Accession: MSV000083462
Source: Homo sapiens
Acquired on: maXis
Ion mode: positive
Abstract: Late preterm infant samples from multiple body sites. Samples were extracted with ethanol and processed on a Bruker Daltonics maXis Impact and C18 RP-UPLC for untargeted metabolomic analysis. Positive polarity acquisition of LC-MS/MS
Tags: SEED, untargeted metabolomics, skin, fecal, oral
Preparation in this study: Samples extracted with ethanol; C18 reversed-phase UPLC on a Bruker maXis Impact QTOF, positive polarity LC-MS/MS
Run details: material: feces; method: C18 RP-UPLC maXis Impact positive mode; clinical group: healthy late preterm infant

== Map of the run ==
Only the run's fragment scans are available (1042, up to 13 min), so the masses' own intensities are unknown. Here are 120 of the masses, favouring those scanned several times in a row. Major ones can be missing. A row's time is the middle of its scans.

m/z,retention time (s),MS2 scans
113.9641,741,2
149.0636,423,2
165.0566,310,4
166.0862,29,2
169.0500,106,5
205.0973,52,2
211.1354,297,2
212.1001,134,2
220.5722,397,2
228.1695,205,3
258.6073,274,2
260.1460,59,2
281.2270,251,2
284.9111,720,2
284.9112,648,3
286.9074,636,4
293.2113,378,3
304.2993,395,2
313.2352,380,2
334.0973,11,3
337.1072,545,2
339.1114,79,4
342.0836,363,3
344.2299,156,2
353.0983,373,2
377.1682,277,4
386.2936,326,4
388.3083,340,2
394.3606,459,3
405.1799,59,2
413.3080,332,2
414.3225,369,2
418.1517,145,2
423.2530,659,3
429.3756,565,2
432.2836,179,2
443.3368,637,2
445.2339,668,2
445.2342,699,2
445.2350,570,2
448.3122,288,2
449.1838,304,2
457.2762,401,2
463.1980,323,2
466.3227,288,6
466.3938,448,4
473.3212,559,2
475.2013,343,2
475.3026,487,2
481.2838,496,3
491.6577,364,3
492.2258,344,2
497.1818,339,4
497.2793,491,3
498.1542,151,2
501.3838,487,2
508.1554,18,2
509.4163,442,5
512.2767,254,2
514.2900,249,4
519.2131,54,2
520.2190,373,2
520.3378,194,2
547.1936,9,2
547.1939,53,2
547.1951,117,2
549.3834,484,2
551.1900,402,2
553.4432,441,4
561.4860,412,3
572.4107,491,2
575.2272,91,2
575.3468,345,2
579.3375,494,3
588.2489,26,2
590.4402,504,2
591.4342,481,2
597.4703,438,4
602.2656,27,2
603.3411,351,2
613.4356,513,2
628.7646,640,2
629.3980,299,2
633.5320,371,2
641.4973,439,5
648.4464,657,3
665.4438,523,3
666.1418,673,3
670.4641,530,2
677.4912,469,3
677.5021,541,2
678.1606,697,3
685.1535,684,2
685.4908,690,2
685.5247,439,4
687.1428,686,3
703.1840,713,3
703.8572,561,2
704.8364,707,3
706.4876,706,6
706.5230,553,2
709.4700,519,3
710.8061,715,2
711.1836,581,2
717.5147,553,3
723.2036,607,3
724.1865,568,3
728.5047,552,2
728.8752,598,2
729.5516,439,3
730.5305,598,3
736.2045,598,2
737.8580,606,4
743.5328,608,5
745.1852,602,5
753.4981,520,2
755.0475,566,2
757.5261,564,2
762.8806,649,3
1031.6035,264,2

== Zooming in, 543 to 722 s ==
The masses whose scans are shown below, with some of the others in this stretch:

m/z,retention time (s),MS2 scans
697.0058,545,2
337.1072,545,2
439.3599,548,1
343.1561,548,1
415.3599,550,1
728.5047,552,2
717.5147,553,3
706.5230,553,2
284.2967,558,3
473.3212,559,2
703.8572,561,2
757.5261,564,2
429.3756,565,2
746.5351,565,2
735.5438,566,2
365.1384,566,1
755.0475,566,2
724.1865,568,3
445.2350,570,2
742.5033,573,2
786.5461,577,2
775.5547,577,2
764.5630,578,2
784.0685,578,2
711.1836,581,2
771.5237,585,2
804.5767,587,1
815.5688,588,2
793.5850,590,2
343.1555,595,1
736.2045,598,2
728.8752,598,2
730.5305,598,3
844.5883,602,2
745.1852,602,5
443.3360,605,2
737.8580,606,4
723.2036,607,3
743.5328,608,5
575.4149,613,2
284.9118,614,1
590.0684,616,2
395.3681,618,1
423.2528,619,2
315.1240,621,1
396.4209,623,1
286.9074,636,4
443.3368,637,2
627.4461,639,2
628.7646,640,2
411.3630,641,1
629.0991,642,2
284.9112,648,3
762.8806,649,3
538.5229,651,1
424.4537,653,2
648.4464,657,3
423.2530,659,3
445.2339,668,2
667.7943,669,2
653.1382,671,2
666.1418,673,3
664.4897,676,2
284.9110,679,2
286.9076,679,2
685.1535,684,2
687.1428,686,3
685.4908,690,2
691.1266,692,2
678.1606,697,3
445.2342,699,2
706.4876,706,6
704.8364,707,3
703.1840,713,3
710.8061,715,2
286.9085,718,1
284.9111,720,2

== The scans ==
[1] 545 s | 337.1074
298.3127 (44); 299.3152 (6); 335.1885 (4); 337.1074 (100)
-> Ion formula probably C18H18NaO5+. A better scan would help confirm this.

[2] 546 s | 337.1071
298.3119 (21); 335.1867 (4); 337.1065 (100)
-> Ion formula probably C18H18NaO5+. A better scan would help confirm this.

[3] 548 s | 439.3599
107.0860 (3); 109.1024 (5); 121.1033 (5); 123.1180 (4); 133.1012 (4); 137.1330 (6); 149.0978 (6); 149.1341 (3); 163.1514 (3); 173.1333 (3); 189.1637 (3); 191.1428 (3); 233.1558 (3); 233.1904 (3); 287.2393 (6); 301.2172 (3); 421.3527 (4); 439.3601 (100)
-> Ion formula probably C30H47O2+. Confidence 0.87.
Peak formulas, by exact mass: m/z 107.0860 C8H11+; m/z 109.1024 C8H13+; m/z 121.1033 C9H13+; m/z 123.1180 C9H15+; m/z 133.1012 C10H13+; m/z 137.1330 C10H17+; m/z 149.0978 C10H13O+; m/z 149.1341 C11H17+; m/z 173.1333 C13H17+; m/z 189.1637 C14H21+; m/z 191.1428 C13H19O+; m/z 233.1558 C15H21O2+; m/z 233.1904 C16H25O+; m/z 287.2393 C20H31O+; m/z 301.2172 C20H29O2+; m/z 421.3527 C30H45O+ (H2O lost); m/z 439.3601 precursor

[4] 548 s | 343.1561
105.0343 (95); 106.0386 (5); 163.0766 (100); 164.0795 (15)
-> Tentatively Di(propylene glycol) dibenzoate, CC(COCC(C)OC(=O)c1ccccc1)OC(=O)c1ccccc1 (C20H22O5, [M+H]+). Confidence 0.61. Class: Benzene and substituted derivatives.
Peak formulas, by exact mass: m/z 105.0343 C7H5O+; m/z 163.0766 C10H11O2+
Candidates for C20H22O5 [M+H]+, with the chance of each: Di(propylene glycol) dibenzoate, CC(COCC(C)OC(=O)c1ccccc1)OC(=O)c1ccccc1 (0.61); 2-(2-benzoyloxypropoxy)propyl benzoate, CC(COC(=O)c1ccccc1)OCC(C)OC(=O)c1ccccc1 (0.11); 3-(3-benzoyloxypropoxy)propyl benzoate, O=C(OCCCOCCCOC(=O)c1ccccc1)c1ccccc1 (0.10); 2-(1-benzoyloxypropan-2-yloxy)propyl benzoate, CC(COC(=O)c1ccccc1)OC(C)COC(=O)c1ccccc1 (0.09); none of these (0.09)

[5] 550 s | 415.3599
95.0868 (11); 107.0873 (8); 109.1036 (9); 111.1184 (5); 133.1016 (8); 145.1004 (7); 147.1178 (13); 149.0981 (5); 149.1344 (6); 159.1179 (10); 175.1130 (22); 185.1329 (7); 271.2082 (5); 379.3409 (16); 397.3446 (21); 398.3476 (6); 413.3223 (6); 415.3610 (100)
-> Ion C28H47O2+, likely [M+H]+ of C28H46O2; structure open. Confidence 0.90.
Peak formulas, by exact mass: m/z 95.0868 C7H11+; m/z 107.0873 C8H11+; m/z 109.1036 C8H13+; m/z 111.1184 C8H15+; m/z 133.1016 C10H13+; m/z 145.1004 C11H13+; m/z 147.1178 C11H15+; m/z 149.0981 C10H13O+; m/z 149.1344 C11H17+; m/z 159.1179 C12H15+; m/z 175.1130 C12H15O+; m/z 185.1329 C14H17+; m/z 271.2082 C19H27O+; m/z 379.3409 C28H43+ (2 H2O lost); m/z 397.3446 C28H45O+ (H2O lost); m/z 415.3610 precursor
Candidates for C28H46O2 [M+H]+, with the chance of each: CC(C)C(C)CCC(C)C1CCC2C3C(C=O)=C4CC(O)CCC4(C)C3CCC12C (0.14); 7-Ketocampesterol, CC(C)C(C)CCC(C)C1CCC2C3C(=O)C=C4CC(O)CCC4(C)C3CCC12C (0.08); CC(CCCC(C)(C)C)C1CCC2C3C(=O)C=C4CC(O)CCC4(C)C3CCC12C (0.05); CCC(CCCC1CCC2C3C(=O)C=C4CC(O)CCC4(C)C3CCC12C)C(C)C (0.05); none of these (0.68)

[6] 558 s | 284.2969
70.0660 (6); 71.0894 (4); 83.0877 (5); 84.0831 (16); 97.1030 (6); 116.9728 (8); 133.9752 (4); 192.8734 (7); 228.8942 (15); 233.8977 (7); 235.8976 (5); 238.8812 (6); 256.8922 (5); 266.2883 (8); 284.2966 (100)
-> Ion formula probably C18H38NO+.

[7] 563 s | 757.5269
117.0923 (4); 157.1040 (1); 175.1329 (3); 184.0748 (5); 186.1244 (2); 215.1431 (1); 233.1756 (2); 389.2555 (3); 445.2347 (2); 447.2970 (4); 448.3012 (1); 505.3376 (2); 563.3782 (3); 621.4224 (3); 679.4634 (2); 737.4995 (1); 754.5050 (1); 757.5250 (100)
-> Ion formula probably C42H75N2NaO6P+. This ion alone may not settle the call. Confidence 0.82.
Peak formulas, by exact mass: m/z 117.0923 C6H13O2+; m/z 175.1329 C9H19O3+; m/z 186.1244 C11H17NNa+; m/z 757.5250 precursor

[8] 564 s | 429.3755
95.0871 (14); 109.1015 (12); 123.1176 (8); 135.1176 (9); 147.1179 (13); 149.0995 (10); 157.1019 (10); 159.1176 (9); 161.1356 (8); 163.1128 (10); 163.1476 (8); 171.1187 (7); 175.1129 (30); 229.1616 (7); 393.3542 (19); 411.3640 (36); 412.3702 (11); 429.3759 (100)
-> Ion C29H49O2+, likely [M+H]+ of C29H48O2; structure open. Confidence 0.82. Class: Steroids and steroid derivatives.
Peak formulas, by exact mass: m/z 95.0871 C7H11+; m/z 109.1015 C8H13+; m/z 123.1176 C9H15+; m/z 135.1176 C10H15+; m/z 147.1179 C11H15+; m/z 157.1019 C12H13+; m/z 159.1176 C12H15+; m/z 163.1128 C11H15O+; m/z 163.1476 C12H19+; m/z 171.1187 C13H15+; m/z 175.1129 C12H15O+; m/z 229.1616 C16H21O+; m/z 393.3542 C29H45+ (2 H2O lost); m/z 411.3640 C29H47O+ (H2O lost); m/z 429.3759 precursor
Candidates for C29H48O2 [M+H]+, with the chance of each: CCC(CCC(C)C1CCC2C3C(=O)C=C4CC(O)CCC4(C)C3CCC12C)C(C)C (0.14); CCC(CCC(C)C1CCC2C3C(C=O)=C4CC(O)CCC4(C)C3CCC12C)C(C)C (0.06); none of these (0.80)

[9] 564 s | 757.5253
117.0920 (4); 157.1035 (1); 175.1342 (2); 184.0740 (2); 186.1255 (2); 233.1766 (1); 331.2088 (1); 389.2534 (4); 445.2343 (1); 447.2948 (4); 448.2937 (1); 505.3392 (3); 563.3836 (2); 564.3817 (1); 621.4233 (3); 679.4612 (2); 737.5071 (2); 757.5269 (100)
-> Ion formula probably C42H75N2NaO6P+. This ion alone may not settle the call. Confidence 0.84.
Peak formulas, by exact mass: m/z 117.0920 C6H13O2+; m/z 157.1035 C12H13+; m/z 175.1342 C9H19O3+; m/z 186.1255 C11H17NNa+; m/z 447.2948 C20H45N2NaO5P+; m/z 757.5269 precursor

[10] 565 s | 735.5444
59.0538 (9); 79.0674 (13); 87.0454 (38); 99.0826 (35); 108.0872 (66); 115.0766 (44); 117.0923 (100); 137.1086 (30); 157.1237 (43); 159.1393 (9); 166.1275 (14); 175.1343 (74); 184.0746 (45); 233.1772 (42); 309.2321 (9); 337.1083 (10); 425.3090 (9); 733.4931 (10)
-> Ion formula probably C42H76N2O6P+. A better scan would help confirm this. Confidence 0.51.
Peak formulas, by exact mass: m/z 87.0454 C4H7O2+; m/z 99.0826 C6H11O+; m/z 115.0766 C6H11O2+; m/z 117.0923 C6H13O2+; m/z 157.1237 C9H17O2+; m/z 159.1393 C9H19O2+; m/z 175.1343 C9H19O3+

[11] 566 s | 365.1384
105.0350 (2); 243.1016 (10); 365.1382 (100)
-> Ion formula probably C20H22NaO5+. Confidence 0.63.
Peak formulas, by exact mass: m/z 105.0350 C7H5O+; m/z 365.1382 precursor
Candidates for C20H22O5 [M+Na]+, with the chance of each: Di(propylene glycol) dibenzoate, CC(COCC(C)OC(=O)c1ccccc1)OC(=O)c1ccccc1 (0.29); 2-(2-benzoyloxypropoxy)propyl benzoate, CC(COC(=O)c1ccccc1)OCC(C)OC(=O)c1ccccc1 (0.09); 3-(3-benzoyloxypropoxy)propyl benzoate, O=C(OCCCOCCCOC(=O)c1ccccc1)c1ccccc1 (0.06); [2-(benzoyloxymethyl)-2-(hydroxymethyl)butyl] benzoate, CCC(CO)(COC(=O)c1ccccc1)COC(=O)c1ccccc1 (0.05); none of these (0.51)

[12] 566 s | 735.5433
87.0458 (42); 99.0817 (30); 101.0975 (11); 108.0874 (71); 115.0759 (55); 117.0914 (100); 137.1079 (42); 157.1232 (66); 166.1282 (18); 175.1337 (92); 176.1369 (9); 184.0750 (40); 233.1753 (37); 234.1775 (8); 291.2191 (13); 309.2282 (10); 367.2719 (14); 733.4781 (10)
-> Ion formula probably C42H76N2O6P+. A better scan would help confirm this. Confidence 0.63.
Peak formulas, by exact mass: m/z 87.0458 C4H7O2+; m/z 99.0817 C6H11O+; m/z 101.0975 C6H13O+; m/z 115.0759 C6H11O2+; m/z 117.0914 C6H13O2+; m/z 157.1232 C9H17O2+; m/z 175.1337 C9H19O3+; m/z 367.2719 C17H40N2O4P+

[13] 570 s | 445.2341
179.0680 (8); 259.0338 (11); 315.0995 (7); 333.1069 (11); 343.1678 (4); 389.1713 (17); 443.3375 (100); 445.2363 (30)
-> Ion formula probably C20H39NaO7P+. A better scan would help confirm this. Much of the strong signal is not assigned to this ion.

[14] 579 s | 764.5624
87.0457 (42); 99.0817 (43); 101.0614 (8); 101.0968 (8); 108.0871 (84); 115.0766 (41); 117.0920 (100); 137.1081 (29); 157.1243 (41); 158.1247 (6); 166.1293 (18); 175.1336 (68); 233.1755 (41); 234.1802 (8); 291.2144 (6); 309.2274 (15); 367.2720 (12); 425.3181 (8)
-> Ion formula probably C44H79NO7P+. A better scan would help confirm this. Confidence 0.71.
Peak formulas, by exact mass: m/z 87.0457 C4H7O2+; m/z 99.0817 C6H11O+; m/z 101.0614 C5H9O2+; m/z 101.0968 C6H13O+; m/z 115.0766 C6H11O2+; m/z 117.0920 C6H13O2+; m/z 157.1243 C9H17O2+; m/z 175.1336 C9H19O3+; m/z 233.1755 C12H25O4+; m/z 291.2144 C22H27+; m/z 425.3181 C25H46O3P+

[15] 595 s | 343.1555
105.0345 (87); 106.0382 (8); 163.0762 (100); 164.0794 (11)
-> Tentatively Di(propylene glycol) dibenzoate, CC(COCC(C)OC(=O)c1ccccc1)OC(=O)c1ccccc1 (C20H22O5, [M+H]+). Confidence 0.61. Class: Benzene and substituted derivatives.
Peak formulas, by exact mass: m/z 105.0345 C7H5O+; m/z 163.0762 C10H11O2+
Candidates for C20H22O5 [M+H]+, with the chance of each: Di(propylene glycol) dibenzoate, CC(COCC(C)OC(=O)c1ccccc1)OC(=O)c1ccccc1 (0.61); 2-(2-benzoyloxypropoxy)propyl benzoate, CC(COC(=O)c1ccccc1)OCC(C)OC(=O)c1ccccc1 (0.11); 3-(3-benzoyloxypropoxy)propyl benzoate, O=C(OCCCOCCCOC(=O)c1ccccc1)c1ccccc1 (0.10); 2-(1-benzoyloxypropan-2-yloxy)propyl benzoate, CC(COC(=O)c1ccccc1)OC(C)COC(=O)c1ccccc1 (0.09); none of these (0.09)

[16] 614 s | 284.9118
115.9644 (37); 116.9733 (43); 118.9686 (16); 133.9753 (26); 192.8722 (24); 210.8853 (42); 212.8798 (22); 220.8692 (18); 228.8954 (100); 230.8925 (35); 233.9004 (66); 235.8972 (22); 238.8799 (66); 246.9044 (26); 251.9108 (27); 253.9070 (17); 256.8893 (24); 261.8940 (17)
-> Likely inorganic or metal-containing ion. Confidence 0.80.

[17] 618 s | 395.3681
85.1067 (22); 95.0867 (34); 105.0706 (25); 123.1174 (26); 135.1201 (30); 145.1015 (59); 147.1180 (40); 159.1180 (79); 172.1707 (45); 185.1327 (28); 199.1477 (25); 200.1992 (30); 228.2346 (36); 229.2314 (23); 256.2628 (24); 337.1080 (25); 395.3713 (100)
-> Ion formula probably C29H47+. A better scan would help confirm this. Confidence 0.66.
Peak formulas, by exact mass: m/z 95.0867 C7H11+; m/z 105.0706 C8H9+; m/z 123.1174 C9H15+; m/z 145.1015 C11H13+; m/z 147.1180 C11H15+; m/z 159.1180 C12H15+; m/z 185.1327 C14H17+; m/z 199.1477 C15H19+; m/z 395.3713 precursor

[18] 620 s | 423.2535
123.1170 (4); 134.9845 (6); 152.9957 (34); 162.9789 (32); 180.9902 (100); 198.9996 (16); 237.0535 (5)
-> Ion C20H40O7P+, likely [M+H]+ of C20H39O7P; structure open. A better scan would help confirm this. Confidence 0.76.
Peak formulas, by exact mass: m/z 123.1170 C9H15+; m/z 134.9845 C3H4O4P+; m/z 152.9957 C3H6O5P+; m/z 162.9789 C4H4O5P+; m/z 180.9902 C4H6O6P+; m/z 198.9996 C4H8O7P+; m/z 237.0535 C8H14O6P+
Candidates for C20H39O7P [M+H]+, with the chance of each: dibutyl 2-dibutoxyphosphorylbutanedioate, CCCCOC(=O)CC(C(=O)OCCCC)P(=O)(OCCCC)OCCCC (0.26); (1,4-dioctoxy-1,4-dioxobutan-2-yl)phosphonic acid, CCCCCCCCOC(=O)CC(C(=O)OCCCCCCCC)P(=O)(O)O (0.10); none of these (0.64)

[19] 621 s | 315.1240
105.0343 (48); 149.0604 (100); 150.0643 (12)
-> Likely Diethylene glycol dibenzoate, O=C(OCCOCCOC(=O)c1ccccc1)c1ccccc1 or a close isomer (C18H18O5, [M+H]+). Confidence 0.89.
Peak formulas, by exact mass: m/z 105.0343 C7H5O+; m/z 149.0604 C9H9O2+
Candidates for C18H18O5 [M+H]+, with the chance of each: Diethylene glycol dibenzoate, O=C(OCCOCCOC(=O)c1ccccc1)c1ccccc1 (0.45); none of these (0.55)

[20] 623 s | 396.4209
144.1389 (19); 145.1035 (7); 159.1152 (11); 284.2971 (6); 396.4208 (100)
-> Ion C26H54NO+, likely [M+H]+ of C26H53NO; structure open. A better scan would help confirm this. Confidence 0.87.
Peak formulas, by exact mass: m/z 144.1389 C8H18NO+; m/z 284.2971 C18H38NO+; m/z 396.4208 precursor
Candidates for C26H53NO [M+H]+, with the chance of each: N-octyloctadecanamide, CCCCCCCCCCCCCCCCCC(=O)NCCCCCCCC (0.23); N-hexadecyldecanamide, CCCCCCCCCCCCCCCCNC(=O)CCCCCCCCC (0.12); 16-methyl-N-octylheptadecanamide, CCCCCCCCNC(=O)CCCCCCCCCCCCCCC(C)C (0.08); N,N-dimethyltetracosanamide, CCCCCCCCCCCCCCCCCCCCCCCC(=O)N(C)C (0.04); none of these (0.53)

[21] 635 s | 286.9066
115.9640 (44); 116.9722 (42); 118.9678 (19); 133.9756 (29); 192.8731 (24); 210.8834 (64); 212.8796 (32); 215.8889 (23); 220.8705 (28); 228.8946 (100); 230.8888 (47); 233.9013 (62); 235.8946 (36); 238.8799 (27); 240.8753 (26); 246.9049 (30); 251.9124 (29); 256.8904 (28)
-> Likely inorganic or metal-containing ion. Confidence 0.80.

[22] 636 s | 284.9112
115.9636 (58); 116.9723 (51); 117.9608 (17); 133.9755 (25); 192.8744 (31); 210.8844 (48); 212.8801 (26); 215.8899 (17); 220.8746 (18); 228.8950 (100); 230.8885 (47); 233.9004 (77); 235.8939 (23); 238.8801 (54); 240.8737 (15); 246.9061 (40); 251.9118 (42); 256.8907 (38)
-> Likely inorganic or metal-containing ion. Confidence 0.80.

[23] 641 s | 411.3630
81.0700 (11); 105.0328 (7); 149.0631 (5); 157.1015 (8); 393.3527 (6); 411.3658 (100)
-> Ion formula probably C29H47O+. Confidence 0.55.
Peak formulas, by exact mass: m/z 81.0700 C6H9+; m/z 105.0328 C7H5O+; m/z 157.1015 C12H13+; m/z 393.3527 C29H45+ (H2O lost); m/z 411.3658 precursor

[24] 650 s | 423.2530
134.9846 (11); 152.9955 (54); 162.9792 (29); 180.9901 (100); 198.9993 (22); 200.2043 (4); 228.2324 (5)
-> Tentatively dibutyl 2-dibutoxyphosphorylbutanedioate, CCCCOC(=O)CC(C(=O)OCCCC)P(=O)(OCCCC)OCCCC (C20H39O7P, [M+H]+). A better scan would help confirm this. Confidence 0.55.
Peak formulas, by exact mass: m/z 134.9846 C3H4O4P+; m/z 152.9955 C3H6O5P+; m/z 162.9792 C4H4O5P+; m/z 180.9901 C4H6O6P+; m/z 198.9993 C4H8O7P+
Candidates for C20H39O7P [M+H]+, with the chance of each: dibutyl 2-dibutoxyphosphorylbutanedioate, CCCCOC(=O)CC(C(=O)OCCCC)P(=O)(OCCCC)OCCCC (0.55); none of these (0.45)

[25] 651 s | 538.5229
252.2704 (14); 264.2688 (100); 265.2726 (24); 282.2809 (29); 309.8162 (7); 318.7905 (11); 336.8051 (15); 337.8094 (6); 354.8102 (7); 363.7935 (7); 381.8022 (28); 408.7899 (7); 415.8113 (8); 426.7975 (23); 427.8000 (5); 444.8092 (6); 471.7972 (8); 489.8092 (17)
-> Tentatively the lipid Cer 34:1;O2 (C34H67NO3, [M+H]+). Confidence 0.65.
Peak formulas, by exact mass: m/z 252.2704 C17H34N+; m/z 264.2688 C18H34N+; m/z 282.2809 C18H36NO+

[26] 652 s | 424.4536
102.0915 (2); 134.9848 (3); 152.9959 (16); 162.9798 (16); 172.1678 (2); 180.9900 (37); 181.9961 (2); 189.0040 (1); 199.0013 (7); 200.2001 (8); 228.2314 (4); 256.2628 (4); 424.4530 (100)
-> Ion formula C28H58NO+; adduct and structure open. A better scan would help confirm this.

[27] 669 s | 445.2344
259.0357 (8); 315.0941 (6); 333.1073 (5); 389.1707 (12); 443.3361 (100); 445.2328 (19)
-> Ion formula probably C20H39NaO7P+. Much of the strong signal is not assigned to this ion.

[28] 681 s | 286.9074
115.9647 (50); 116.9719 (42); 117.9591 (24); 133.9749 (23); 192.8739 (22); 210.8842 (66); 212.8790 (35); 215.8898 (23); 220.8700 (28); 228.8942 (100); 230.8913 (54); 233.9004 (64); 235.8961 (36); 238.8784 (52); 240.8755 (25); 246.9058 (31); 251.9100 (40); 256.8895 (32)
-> Likely inorganic or metal-containing ion. Confidence 0.80.

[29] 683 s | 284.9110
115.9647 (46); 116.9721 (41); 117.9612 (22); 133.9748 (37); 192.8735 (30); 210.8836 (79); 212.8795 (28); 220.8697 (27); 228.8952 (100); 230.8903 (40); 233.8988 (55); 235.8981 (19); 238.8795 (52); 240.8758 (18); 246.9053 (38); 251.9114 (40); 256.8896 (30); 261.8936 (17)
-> Likely inorganic or metal-containing ion. Confidence 0.80.

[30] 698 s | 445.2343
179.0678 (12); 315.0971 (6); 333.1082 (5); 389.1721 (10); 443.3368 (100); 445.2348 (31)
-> Ion formula probably C20H39NaO7P+. Much of the strong signal is not assigned to this ion.

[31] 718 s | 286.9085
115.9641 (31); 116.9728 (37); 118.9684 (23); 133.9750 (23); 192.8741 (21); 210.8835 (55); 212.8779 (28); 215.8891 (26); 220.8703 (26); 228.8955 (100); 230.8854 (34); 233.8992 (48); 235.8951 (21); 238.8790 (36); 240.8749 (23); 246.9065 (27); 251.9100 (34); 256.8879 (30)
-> Likely inorganic or metal-containing ion. Confidence 0.80.

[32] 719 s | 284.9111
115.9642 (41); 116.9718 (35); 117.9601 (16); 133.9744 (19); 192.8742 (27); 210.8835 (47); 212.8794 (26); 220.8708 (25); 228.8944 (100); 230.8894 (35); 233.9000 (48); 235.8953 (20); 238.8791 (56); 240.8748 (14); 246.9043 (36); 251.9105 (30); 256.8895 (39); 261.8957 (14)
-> Likely inorganic or metal-containing ion. Confidence 0.80.

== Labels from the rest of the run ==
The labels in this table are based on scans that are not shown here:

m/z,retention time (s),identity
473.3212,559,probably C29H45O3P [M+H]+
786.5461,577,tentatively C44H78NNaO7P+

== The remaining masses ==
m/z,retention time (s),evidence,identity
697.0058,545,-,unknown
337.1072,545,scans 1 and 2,tentatively C18H18NaO5+
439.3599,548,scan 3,tentatively C30H47O2+
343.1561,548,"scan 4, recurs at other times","tentatively Di(propylene glycol) dibenzoate, C20H22O5 [M+H]+, usually a lab contaminant (perhaps background, or a peak's tail)"
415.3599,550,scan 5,probably C28H46O2 [M+H]+
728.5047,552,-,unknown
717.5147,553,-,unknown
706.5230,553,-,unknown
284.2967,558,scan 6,tentatively C18H38NO+
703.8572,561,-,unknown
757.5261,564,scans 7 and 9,tentatively C42H75N2NaO6P+
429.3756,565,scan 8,probably C29H48O2 [M+H]+
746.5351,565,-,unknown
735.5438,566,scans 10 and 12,tentatively C42H76N2O6P+
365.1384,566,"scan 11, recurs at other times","tentatively C20H22NaO5+ (perhaps background, or a peak's tail)"
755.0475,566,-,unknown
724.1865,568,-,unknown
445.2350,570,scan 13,tentatively C20H39NaO7P+ (the spectrum may be mixed)
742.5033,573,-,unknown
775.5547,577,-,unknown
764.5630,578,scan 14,tentatively C44H79NO7P+
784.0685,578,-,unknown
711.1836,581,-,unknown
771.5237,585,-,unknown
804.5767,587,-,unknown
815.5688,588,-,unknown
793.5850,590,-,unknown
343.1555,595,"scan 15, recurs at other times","tentatively Di(propylene glycol) dibenzoate, C20H22O5 [M+H]+, usually a lab contaminant (perhaps background, or a peak's tail)"
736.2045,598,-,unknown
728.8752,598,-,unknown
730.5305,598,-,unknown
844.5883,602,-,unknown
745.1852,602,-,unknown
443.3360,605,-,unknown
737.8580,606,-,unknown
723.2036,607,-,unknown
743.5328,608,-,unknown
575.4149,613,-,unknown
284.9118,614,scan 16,probably an inorganic or metal-containing ion
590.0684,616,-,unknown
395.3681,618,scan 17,tentatively C29H47+
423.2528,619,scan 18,probably C20H39O7P [M+H]+
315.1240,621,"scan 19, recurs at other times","likely Diethylene glycol dibenzoate or an isomer, C18H18O5 [M+H]+, usually a lab contaminant (perhaps background, or a peak's tail)"
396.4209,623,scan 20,probably C26H53NO [M+H]+
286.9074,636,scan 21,probably an inorganic or metal-containing ion
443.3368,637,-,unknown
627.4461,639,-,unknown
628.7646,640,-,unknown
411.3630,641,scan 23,tentatively C29H47O+
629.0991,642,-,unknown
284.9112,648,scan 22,probably an inorganic or metal-containing ion
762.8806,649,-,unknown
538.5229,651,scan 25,"tentatively Cer 34:1;O2, C34H67NO3 [M+H]+"
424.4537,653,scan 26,probably C28H58NO+
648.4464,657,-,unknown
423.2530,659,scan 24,"tentatively dibutyl 2-dibutoxyphosphorylbutanedioate, C20H39O7P [M+H]+, usually a lab contaminant"
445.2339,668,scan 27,tentatively C20H39NaO7P+ (the spectrum may be mixed)
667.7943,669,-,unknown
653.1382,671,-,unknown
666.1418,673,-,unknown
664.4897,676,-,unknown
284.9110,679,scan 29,probably an inorganic or metal-containing ion
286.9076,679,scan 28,probably an inorganic or metal-containing ion
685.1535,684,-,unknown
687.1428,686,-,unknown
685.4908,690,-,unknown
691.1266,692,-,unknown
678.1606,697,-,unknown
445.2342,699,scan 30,tentatively C20H39NaO7P+ (the spectrum may be mixed)
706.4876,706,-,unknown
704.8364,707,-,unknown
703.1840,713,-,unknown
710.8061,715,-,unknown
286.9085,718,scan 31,probably an inorganic or metal-containing ion
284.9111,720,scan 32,probably an inorganic or metal-containing ion